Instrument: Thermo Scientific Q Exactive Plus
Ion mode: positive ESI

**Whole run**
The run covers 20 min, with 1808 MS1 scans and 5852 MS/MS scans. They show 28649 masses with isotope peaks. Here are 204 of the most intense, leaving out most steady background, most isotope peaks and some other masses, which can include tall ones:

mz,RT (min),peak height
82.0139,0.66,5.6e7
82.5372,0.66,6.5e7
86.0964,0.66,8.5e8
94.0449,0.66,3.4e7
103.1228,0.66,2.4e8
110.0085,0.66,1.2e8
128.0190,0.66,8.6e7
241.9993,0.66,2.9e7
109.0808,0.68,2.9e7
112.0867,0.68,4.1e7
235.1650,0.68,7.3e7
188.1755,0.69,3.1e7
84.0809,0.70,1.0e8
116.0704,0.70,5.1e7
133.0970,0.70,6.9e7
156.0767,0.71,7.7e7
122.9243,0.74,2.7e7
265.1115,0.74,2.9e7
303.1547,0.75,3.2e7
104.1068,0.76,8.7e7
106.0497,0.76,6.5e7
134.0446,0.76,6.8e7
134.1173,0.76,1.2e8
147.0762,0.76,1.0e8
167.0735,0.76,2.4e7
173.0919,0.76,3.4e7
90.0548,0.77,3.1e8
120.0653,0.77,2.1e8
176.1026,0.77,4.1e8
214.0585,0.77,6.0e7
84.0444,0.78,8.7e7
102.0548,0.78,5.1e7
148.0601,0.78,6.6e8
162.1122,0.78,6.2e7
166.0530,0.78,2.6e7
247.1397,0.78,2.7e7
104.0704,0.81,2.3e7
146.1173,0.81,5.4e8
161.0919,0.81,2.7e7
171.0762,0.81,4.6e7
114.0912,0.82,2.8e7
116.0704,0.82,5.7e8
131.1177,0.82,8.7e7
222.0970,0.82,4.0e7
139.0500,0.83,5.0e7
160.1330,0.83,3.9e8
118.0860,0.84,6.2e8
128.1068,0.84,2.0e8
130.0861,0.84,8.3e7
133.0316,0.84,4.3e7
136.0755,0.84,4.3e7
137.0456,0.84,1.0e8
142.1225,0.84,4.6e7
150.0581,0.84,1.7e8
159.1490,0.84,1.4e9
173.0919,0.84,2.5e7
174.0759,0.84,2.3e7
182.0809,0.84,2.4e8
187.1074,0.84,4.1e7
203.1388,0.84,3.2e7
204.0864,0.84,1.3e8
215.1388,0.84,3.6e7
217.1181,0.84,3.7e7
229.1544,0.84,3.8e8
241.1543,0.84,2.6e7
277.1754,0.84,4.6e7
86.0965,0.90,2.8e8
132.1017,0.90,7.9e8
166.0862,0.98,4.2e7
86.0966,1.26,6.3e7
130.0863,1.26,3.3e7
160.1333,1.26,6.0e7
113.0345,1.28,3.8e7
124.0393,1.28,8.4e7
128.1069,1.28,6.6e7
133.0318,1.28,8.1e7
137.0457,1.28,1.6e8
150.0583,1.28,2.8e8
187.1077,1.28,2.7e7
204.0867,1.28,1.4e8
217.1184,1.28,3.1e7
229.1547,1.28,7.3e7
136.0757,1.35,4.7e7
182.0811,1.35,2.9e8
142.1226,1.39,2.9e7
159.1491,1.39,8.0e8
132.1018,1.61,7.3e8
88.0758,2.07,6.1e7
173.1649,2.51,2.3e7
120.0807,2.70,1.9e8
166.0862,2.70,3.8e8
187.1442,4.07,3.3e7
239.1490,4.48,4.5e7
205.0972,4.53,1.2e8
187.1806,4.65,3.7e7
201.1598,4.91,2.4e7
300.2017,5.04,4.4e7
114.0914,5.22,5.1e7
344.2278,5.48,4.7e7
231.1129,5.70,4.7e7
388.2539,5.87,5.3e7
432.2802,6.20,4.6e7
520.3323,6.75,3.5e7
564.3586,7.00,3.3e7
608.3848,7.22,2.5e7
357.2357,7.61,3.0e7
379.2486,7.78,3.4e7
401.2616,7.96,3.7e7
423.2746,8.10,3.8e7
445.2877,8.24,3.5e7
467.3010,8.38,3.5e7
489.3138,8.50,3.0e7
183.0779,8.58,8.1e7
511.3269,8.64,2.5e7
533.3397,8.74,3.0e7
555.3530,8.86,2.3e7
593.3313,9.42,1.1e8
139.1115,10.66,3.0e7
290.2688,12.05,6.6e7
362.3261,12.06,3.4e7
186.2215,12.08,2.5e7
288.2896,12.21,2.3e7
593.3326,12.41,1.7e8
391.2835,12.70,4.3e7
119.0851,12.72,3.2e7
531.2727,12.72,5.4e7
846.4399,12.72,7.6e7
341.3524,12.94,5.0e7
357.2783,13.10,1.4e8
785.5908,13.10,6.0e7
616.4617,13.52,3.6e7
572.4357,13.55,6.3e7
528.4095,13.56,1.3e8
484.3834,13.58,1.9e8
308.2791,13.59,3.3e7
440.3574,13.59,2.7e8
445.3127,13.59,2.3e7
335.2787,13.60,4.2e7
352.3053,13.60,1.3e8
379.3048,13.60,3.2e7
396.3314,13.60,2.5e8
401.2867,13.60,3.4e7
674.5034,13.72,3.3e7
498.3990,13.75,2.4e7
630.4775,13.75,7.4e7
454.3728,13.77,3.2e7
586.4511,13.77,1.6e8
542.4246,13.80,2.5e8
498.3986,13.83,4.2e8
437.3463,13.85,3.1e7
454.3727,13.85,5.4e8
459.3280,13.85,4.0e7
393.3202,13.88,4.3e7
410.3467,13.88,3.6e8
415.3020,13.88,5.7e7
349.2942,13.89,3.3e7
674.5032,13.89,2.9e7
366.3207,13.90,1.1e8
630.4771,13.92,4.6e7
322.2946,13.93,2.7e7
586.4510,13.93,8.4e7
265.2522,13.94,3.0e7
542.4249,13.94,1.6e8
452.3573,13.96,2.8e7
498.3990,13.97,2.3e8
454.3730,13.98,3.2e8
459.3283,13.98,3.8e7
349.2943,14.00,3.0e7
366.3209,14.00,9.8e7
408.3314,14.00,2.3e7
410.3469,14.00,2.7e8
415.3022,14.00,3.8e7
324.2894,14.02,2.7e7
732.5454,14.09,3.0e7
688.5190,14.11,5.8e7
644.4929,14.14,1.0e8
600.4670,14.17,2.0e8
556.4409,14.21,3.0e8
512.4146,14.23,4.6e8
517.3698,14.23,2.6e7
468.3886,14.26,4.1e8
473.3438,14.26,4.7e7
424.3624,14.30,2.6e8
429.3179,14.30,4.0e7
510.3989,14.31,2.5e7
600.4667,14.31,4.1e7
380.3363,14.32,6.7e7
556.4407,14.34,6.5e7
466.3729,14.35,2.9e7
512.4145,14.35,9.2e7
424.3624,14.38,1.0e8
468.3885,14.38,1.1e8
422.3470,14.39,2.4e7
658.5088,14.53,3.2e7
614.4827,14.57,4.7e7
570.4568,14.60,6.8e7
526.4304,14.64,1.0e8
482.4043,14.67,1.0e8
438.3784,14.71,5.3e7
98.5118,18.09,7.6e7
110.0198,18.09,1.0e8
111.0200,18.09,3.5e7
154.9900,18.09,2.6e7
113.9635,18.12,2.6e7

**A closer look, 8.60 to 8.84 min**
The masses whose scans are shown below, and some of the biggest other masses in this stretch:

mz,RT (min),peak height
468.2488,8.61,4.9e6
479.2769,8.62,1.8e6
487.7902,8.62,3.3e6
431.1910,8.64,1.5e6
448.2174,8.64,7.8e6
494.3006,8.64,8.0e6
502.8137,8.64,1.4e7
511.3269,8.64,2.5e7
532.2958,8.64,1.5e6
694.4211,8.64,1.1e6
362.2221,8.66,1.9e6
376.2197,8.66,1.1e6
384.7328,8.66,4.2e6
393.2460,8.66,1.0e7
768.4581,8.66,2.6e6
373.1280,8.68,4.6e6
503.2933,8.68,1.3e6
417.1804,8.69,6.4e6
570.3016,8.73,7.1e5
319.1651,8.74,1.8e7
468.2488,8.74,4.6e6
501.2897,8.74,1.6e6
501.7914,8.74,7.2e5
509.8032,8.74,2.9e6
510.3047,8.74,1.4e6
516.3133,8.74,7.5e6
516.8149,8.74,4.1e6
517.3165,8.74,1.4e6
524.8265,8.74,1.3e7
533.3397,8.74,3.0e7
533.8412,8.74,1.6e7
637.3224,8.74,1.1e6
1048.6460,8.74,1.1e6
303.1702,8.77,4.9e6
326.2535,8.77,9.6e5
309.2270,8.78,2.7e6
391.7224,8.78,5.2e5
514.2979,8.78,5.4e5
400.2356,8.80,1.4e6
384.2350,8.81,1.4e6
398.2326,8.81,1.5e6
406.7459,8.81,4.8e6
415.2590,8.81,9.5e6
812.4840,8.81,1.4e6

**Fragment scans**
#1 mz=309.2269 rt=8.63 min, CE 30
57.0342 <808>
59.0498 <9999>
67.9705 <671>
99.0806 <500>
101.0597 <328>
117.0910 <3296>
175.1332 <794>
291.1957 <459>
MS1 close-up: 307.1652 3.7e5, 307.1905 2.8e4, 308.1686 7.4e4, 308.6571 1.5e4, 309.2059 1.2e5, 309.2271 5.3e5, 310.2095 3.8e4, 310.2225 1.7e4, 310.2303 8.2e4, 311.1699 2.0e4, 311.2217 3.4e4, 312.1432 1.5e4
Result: Likely formula C15H32O6 ([M+H]+, ion C15H33O6+). Class: Organooxygen compounds.
Annotated peaks:
  57.0342 C3H5O+
  59.0498 C3H7O+
  99.0806 C6H11O+
  117.0910 C6H13O2+
  175.1332 C9H19O3+
Candidates for C15H32O6 [M+H]+, with the chance of each:
  PPG (5), CC(O)COC(C)COC(C)COC(C)COC(C)CO 0.28
  CC(O)COCC(C)OC(C)COCC(C)OC(C)CO 0.08
  CC(O)COC(C)COCC(C)OCC(C)OCC(C)O 0.04
  OCCCOCCCOCCCOCCCOCCCO 0.03
  other 0.57

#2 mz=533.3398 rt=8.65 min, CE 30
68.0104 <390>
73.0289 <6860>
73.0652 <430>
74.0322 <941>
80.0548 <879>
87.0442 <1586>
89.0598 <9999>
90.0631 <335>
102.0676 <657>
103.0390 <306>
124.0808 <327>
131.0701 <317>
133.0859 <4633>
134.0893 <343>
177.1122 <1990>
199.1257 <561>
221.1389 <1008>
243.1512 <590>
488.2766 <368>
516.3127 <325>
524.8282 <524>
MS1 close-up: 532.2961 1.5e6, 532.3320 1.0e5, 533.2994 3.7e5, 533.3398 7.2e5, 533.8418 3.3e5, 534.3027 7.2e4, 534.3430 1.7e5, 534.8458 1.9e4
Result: Likely multiply charged ion. This ion alone may not settle the call.

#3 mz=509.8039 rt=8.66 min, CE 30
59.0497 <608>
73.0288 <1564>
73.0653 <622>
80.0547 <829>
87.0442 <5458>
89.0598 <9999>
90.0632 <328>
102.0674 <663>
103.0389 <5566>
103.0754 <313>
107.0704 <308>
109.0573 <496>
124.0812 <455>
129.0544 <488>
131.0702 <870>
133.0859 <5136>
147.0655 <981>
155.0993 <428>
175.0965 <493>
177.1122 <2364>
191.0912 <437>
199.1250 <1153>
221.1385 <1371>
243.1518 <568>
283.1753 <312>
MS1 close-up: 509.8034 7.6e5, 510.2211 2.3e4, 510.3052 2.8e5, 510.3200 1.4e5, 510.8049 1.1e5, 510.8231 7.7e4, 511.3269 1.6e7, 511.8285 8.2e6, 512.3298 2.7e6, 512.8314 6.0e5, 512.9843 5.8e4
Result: Small ions: 133.0859 C6H13O3+, 131.0702 C6H11O3+, 103.0389 C4H7O3+, 89.0598 C4H9O2+, 87.0442 C4H7O2+, 73.0653 C4H9O+, 73.0288 C3H5O2+, 59.0497 C3H7O+. Often a marker: 133.0859 (polyethylene glycol unit), 89.0598 (polyethylene glycol unit); isomers are possible.

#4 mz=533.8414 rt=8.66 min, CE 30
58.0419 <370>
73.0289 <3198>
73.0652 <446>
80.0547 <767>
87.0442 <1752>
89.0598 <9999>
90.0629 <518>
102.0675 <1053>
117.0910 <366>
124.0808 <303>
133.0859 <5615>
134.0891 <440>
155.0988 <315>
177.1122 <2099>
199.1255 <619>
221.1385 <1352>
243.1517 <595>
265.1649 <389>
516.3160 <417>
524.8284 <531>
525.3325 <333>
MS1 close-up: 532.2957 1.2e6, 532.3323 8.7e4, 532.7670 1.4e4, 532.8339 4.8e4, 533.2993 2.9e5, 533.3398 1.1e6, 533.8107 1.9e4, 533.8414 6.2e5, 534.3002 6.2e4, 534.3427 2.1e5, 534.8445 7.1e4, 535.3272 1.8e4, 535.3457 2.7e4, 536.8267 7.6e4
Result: Small ions: 133.0859 C6H13O3+, 89.0598 C4H9O2+, 87.0442 C4H7O2+, 73.0289 C3H5O2+. Often a marker: 133.0859 (polyethylene glycol unit), 89.0598 (polyethylene glycol unit); isomers are possible. The spectrum may be mixed.

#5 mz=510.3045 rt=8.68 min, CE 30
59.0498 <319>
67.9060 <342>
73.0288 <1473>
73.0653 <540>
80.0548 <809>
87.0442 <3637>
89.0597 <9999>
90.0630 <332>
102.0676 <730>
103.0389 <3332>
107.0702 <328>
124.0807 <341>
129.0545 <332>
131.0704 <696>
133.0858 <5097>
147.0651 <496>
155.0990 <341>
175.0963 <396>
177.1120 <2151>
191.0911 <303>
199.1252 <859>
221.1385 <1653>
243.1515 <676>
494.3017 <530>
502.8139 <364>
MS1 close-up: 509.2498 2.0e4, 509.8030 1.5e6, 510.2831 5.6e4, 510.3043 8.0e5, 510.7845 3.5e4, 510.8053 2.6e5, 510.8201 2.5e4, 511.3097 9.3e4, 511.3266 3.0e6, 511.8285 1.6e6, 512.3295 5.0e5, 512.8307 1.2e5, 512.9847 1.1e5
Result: Small ions: 133.0858 C6H13O3+, 131.0704 C6H11O3+, 103.0389 C4H7O3+, 89.0597 C4H9O2+, 87.0442 C4H7O2+, 73.0653 C4H9O+, 73.0288 C3H5O2+. Often a marker: 133.0858 (polyethylene glycol unit), 89.0597 (polyethylene glycol unit); isomers are possible. The spectrum may be mixed.

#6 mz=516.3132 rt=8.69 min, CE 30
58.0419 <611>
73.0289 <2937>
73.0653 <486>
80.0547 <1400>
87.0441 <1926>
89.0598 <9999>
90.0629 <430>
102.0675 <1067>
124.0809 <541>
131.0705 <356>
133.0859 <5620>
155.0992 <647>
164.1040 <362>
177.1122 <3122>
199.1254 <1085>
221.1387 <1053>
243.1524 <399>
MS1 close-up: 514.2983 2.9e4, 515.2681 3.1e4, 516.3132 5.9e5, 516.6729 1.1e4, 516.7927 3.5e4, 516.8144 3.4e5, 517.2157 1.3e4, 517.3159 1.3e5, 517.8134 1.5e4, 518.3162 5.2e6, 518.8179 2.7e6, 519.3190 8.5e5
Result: Likely multiply charged ion. This ion alone may not settle the call.

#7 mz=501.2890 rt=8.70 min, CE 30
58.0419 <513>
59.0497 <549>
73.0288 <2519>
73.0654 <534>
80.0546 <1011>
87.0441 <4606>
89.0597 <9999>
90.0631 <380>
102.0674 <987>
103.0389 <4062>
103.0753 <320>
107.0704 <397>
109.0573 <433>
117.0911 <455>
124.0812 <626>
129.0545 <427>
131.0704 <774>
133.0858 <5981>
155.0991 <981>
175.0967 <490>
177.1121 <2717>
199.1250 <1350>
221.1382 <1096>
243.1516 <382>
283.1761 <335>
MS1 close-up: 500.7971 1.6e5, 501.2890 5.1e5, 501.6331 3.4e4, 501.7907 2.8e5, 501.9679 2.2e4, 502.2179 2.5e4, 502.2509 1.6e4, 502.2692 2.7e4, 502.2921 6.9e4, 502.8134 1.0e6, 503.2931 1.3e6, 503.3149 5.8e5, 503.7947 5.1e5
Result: Small ions: 133.0858 C6H13O3+, 131.0704 C6H11O3+, 103.0389 C4H7O3+, 89.0597 C4H9O2+, 87.0441 C4H7O2+, 73.0654 C4H9O+, 73.0288 C3H5O2+, 59.0497 C3H7O+. Often a marker: 133.0858 (polyethylene glycol unit), 89.0597 (polyethylene glycol unit); isomers are possible. The spectrum may be mixed.

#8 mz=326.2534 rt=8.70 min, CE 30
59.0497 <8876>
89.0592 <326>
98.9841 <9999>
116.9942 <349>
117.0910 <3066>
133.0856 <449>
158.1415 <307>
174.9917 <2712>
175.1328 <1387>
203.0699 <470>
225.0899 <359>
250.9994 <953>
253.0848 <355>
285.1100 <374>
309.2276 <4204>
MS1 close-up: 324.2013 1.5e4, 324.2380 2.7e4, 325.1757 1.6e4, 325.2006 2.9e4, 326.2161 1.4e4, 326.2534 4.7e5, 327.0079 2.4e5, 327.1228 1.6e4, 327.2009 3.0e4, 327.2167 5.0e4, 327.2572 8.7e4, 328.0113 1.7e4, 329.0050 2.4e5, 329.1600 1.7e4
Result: Appears at about the same time as scan 1, and the two masses fit one molecule, C15H32O6, as [M+H]+ there and [M+NH4]+ here. The ion is then C15H36NO6+.
Annotated peaks:
  59.0497 C3H7O+
  117.0910 C6H13O2+
  133.0856 C6H13O3+
  175.1328 C9H19O3+
  309.2276 C15H33O6+ (NH3 lost)

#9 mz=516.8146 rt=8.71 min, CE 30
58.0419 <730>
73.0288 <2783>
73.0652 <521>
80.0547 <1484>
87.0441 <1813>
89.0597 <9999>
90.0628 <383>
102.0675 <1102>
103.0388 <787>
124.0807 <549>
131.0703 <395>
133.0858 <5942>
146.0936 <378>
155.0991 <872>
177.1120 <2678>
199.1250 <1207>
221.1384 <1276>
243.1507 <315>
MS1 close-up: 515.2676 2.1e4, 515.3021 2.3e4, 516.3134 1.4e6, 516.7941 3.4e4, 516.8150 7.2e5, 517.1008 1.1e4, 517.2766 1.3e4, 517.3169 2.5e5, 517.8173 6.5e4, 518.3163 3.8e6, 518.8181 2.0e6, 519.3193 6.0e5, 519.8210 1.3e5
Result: Small ions: 133.0858 C6H13O3+, 103.0388 C4H7O3+, 89.0597 C4H9O2+, 87.0441 C4H7O2+, 73.0652 C4H9O+, 73.0288 C3H5O2+. Often a marker: 133.0858 (polyethylene glycol unit), 89.0597 (polyethylene glycol unit); isomers are possible. The spectrum may be mixed.

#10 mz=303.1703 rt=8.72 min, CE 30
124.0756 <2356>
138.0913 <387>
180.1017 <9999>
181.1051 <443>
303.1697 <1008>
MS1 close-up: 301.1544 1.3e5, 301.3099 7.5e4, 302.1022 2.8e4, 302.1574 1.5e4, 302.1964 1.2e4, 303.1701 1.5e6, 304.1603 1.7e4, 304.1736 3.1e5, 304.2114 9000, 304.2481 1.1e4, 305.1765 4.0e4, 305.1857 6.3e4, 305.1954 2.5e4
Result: Best ion formula, uncertain: C17H23N2O3+.
Annotated peaks:
  124.0756 C7H10NO+
  180.1017 C10H14NO2+
  303.1697 precursor

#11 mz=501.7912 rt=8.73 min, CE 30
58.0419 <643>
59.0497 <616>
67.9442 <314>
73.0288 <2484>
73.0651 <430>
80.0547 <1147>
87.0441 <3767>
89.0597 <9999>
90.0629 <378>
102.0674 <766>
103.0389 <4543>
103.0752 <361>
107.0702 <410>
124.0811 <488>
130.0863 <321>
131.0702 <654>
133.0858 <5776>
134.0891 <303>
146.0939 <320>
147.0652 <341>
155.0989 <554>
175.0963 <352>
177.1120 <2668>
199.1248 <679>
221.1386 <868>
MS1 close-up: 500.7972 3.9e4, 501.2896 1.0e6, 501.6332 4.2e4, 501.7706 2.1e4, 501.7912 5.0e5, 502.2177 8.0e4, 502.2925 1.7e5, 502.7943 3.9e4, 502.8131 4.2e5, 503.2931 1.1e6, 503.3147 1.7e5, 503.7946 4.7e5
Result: Small ions: 133.0858 C6H13O3+, 131.0702 C6H11O3+, 103.0389 C4H7O3+, 89.0597 C4H9O2+, 87.0441 C4H7O2+, 73.0288 C3H5O2+, 59.0497 C3H7O+. Often a marker: 133.0858 (polyethylene glycol unit), 89.0597 (polyethylene glycol unit); isomers are possible. The spectrum may be mixed.

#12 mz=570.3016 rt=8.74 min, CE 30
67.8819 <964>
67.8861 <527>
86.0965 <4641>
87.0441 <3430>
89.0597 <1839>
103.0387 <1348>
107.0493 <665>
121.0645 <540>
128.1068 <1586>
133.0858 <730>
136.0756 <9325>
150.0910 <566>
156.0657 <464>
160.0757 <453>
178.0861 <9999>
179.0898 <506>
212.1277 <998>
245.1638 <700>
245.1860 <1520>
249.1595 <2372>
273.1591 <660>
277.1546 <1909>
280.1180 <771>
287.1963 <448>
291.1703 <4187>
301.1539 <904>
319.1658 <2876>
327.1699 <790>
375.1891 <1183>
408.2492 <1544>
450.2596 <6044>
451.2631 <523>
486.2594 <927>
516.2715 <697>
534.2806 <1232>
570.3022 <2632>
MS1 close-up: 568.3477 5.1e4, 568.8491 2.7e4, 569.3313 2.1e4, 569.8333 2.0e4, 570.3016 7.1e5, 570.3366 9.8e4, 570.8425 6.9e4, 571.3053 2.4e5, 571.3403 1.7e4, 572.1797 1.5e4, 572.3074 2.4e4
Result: Neutral losses: 2 H2O to 534.2806, C6H10O5 to 408.2492. Small ions: 150.0910 C9H12NO+, 136.0756 C8H10NO+, 133.0858 C6H13O3+, 128.1068 C7H14NO+, 121.0645 C8H9O+, 107.0493 C7H7O+, 103.0387 C4H7O3+, 89.0597 C4H9O2+, 87.0441 C4H7O2+, 86.0965 C5H12N+. Often a marker: 136.0756 (tyrosine immonium), 89.0597 (polyethylene glycol unit), 86.0965 (leucine or isoleucine immonium); isomers are possible. Tentative formulas, best first: C27H44N3O10+ 0.27.

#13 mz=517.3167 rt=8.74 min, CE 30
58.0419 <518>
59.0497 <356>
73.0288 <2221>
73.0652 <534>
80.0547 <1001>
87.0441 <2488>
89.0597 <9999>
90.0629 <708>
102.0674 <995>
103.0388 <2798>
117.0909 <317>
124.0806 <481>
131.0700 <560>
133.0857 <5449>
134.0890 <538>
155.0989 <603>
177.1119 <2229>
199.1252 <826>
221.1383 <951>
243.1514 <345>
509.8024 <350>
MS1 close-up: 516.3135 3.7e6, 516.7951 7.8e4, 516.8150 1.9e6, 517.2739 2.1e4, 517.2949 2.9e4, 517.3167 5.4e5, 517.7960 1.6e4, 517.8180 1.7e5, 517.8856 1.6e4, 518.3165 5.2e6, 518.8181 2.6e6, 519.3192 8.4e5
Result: Small ions: 133.0857 C6H13O3+, 131.0700 C6H11O3+, 103.0388 C4H7O3+, 89.0597 C4H9O2+, 87.0441 C4H7O2+, 73.0652 C4H9O+, 73.0288 C3H5O2+. Often a marker: 133.0857 (polyethylene glycol unit), 89.0597 (polyethylene glycol unit); isomers are possible. The spectrum may be mixed.

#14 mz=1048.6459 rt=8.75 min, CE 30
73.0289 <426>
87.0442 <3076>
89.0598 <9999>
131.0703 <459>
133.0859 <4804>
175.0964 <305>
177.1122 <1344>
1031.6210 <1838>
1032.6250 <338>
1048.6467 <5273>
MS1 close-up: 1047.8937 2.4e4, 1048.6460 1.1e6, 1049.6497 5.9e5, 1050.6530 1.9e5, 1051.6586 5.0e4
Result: [M+NH4]+ of C46H94O24; best candidate, uncertain: OCCOCCOCCOCCOCCOCCOCCOCCOCCOCCOCCOCCOCCOCCOCCOCCOCCOCCOCCOCCOCCOCCOCCO.
Annotated peaks:
  73.0289 C3H5O2+
  87.0442 C4H7O2+
  89.0598 C4H9O2+
  131.0703 C6H11O3+
  133.0859 C6H13O3+
  177.1122 C8H17O4+
  1031.6210 C46H95O24+ (NH3 lost)
  1048.6467 precursor
Candidates for C46H94O24 [M+NH4]+, with the chance of each:
  OCCOCCOCCOCCOCCOCCOCCOCCOCCOCCOCCOCCOCCOCCOCCOCCOCCOCCOCCOCCOCCOCCOCCO 0.66
  other 0.34

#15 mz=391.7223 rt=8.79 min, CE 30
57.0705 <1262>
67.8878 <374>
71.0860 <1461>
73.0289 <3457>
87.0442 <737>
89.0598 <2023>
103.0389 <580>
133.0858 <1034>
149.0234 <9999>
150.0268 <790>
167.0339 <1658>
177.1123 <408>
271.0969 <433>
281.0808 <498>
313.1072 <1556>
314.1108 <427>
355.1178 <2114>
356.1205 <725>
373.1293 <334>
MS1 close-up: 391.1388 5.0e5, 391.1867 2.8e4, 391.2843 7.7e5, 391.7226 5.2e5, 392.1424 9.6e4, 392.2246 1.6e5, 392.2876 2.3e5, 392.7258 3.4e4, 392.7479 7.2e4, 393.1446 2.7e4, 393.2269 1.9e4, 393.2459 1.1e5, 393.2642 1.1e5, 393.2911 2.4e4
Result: Small ions: 133.0858 C6H13O3+, 103.0389 C4H7O3+, 89.0598 C4H9O2+, 87.0442 C4H7O2+, 73.0289 C3H5O2+, 71.0860 C5H11+, 57.0705 C4H9+. Often a marker: 89.0598 (polyethylene glycol unit); isomers are possible. The spectrum may be mixed.

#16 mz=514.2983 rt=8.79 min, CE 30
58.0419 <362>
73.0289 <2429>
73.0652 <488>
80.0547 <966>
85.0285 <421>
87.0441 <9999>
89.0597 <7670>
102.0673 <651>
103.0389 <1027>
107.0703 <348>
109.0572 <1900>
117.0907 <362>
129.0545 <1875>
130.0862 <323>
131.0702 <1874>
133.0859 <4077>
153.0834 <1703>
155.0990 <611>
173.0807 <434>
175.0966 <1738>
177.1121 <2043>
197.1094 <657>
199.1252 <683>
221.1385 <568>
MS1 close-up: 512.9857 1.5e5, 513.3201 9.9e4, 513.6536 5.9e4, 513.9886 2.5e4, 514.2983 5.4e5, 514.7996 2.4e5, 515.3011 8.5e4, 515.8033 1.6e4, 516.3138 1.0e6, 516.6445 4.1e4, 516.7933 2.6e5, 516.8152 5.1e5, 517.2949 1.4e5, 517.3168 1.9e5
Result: Small ions: 133.0859 C6H13O3+, 131.0702 C6H11O3+, 129.0545 C6H9O3+, 103.0389 C4H7O3+, 89.0597 C4H9O2+, 87.0441 C4H7O2+, 73.0289 C3H5O2+. Often a marker: 133.0859 (polyethylene glycol unit), 89.0597 (polyethylene glycol unit); isomers are possible.

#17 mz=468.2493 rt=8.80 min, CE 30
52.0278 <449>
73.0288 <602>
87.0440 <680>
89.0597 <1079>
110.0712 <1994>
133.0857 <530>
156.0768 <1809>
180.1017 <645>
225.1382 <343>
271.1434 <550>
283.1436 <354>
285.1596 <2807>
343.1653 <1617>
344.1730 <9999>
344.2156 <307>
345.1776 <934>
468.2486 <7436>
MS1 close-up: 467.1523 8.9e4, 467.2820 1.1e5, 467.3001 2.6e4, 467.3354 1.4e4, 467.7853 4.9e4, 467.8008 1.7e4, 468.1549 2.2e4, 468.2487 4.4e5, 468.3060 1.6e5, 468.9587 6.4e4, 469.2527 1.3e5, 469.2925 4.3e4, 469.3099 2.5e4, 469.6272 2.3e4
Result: Tentative formulas, best first: C26H34N3O5+ 0.78. If right, neutral C26H33N3O5, [M+H]+. Under C26H34N3O5+: peaks explained: 343.1653 C19H23N2O4+, 285.1596 C17H21N2O2+, 271.1434 C16H19N2O2+, 180.1017 C10H14NO2+, 156.0768 C6H10N3O2+, 110.0712 C5H8N3+, 87.0440 C4H7O2+, 73.0288 C3H5O2+.

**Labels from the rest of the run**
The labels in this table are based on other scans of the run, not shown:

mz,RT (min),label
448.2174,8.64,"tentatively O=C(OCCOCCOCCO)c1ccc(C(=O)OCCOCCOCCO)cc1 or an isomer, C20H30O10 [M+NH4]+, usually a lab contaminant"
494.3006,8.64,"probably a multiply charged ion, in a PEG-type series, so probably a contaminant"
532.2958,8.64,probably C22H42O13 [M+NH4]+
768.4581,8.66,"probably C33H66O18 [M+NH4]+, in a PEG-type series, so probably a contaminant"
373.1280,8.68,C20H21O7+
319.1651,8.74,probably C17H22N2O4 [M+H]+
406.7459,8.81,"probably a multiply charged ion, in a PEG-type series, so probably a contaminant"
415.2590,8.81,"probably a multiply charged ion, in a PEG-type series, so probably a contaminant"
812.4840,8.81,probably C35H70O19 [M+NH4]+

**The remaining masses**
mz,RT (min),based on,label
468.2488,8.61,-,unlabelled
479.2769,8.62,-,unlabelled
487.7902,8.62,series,"probably a PEG-type polymer or detergent, one of a series with steps of C2H4O"
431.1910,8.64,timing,"probably [M+H]+ of the molecule that gives 448.2174 (tentatively O=C(OCCOCCOCCO)c1ccc(C(=O)OCCOCCOCCO)cc1 or an isomer), usually a lab contaminant"
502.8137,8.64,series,"probably a PEG-type polymer or detergent, one of a series with steps of C2H4O"
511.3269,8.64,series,"probably a PEG-type polymer or detergent, one of a series with steps of C2H4O"
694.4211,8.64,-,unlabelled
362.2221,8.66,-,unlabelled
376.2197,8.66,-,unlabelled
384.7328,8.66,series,"probably a PEG-type polymer or detergent, one of a series with steps of C2H4O"
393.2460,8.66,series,"probably a PEG-type polymer or detergent, one of a series with steps of C2H4O"
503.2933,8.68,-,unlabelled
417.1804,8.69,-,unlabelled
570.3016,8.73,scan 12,unlabelled
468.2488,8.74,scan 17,unlabelled
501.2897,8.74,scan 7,unlabelled
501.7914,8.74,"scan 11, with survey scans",probably an isotope peak of 501.2897
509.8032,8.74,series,"probably a PEG-type polymer or detergent, one of a series with steps of C2H4O"
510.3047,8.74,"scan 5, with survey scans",probably an isotope peak of 509.8032
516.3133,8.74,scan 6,"probably a multiply charged ion, in a PEG-type series, so probably a contaminant"
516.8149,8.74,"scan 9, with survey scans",probably an isotope peak of 516.3133
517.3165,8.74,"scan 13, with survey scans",probably an isotope peak of 516.3133
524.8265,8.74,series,"probably a PEG-type polymer or detergent, one of a series with steps of C2H4O"
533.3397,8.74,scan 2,"probably a multiply charged ion, in a PEG-type series, so probably a contaminant"
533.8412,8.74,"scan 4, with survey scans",probably an isotope peak of 533.3397
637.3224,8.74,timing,probably [2M+H]+ of the molecule that gives 319.1651 (C17H22N2O4)
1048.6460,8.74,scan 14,"tentatively OCCOCCOCCOCCOCCOCCOCCOCCOCCOCCOCCOCCOCCOCCOCCOCCOCCOCCOCCOCCOCCOCCOCCO, C46H94O24 [M+NH4]+, usually a lab contaminant"
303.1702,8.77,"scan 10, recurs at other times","tentatively C17H23N2O3+ (perhaps background, or a peak's tail)"
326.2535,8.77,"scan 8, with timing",probably [M+NH4]+ of the molecule that gives 309.2270 (C15H32O6)
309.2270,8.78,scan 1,probably C15H32O6 [M+H]+
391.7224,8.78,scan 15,unlabelled
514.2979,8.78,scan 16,unlabelled
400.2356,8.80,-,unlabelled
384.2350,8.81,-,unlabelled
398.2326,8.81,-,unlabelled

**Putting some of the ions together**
- At 8.64 min, 2 masses probably come from one molecule, tentatively O=C(OCCOCCOCCO)c1ccc(C(=O)OCCOCCOCCO)cc1 or an isomer (C20H30O10), usually a lab contaminant: 448.2174 [M+NH4]+ and 431.1910 [M+H]+.
- At 8.74 min, 2 masses probably come from one molecule, C17H22N2O4: 319.1651 [M+H]+ and 637.3224 [2M+H]+.
- At 8.78 min, 2 masses probably come from one molecule, C15H32O6: 309.2270 [M+H]+ and 326.2535 [M+NH4]+.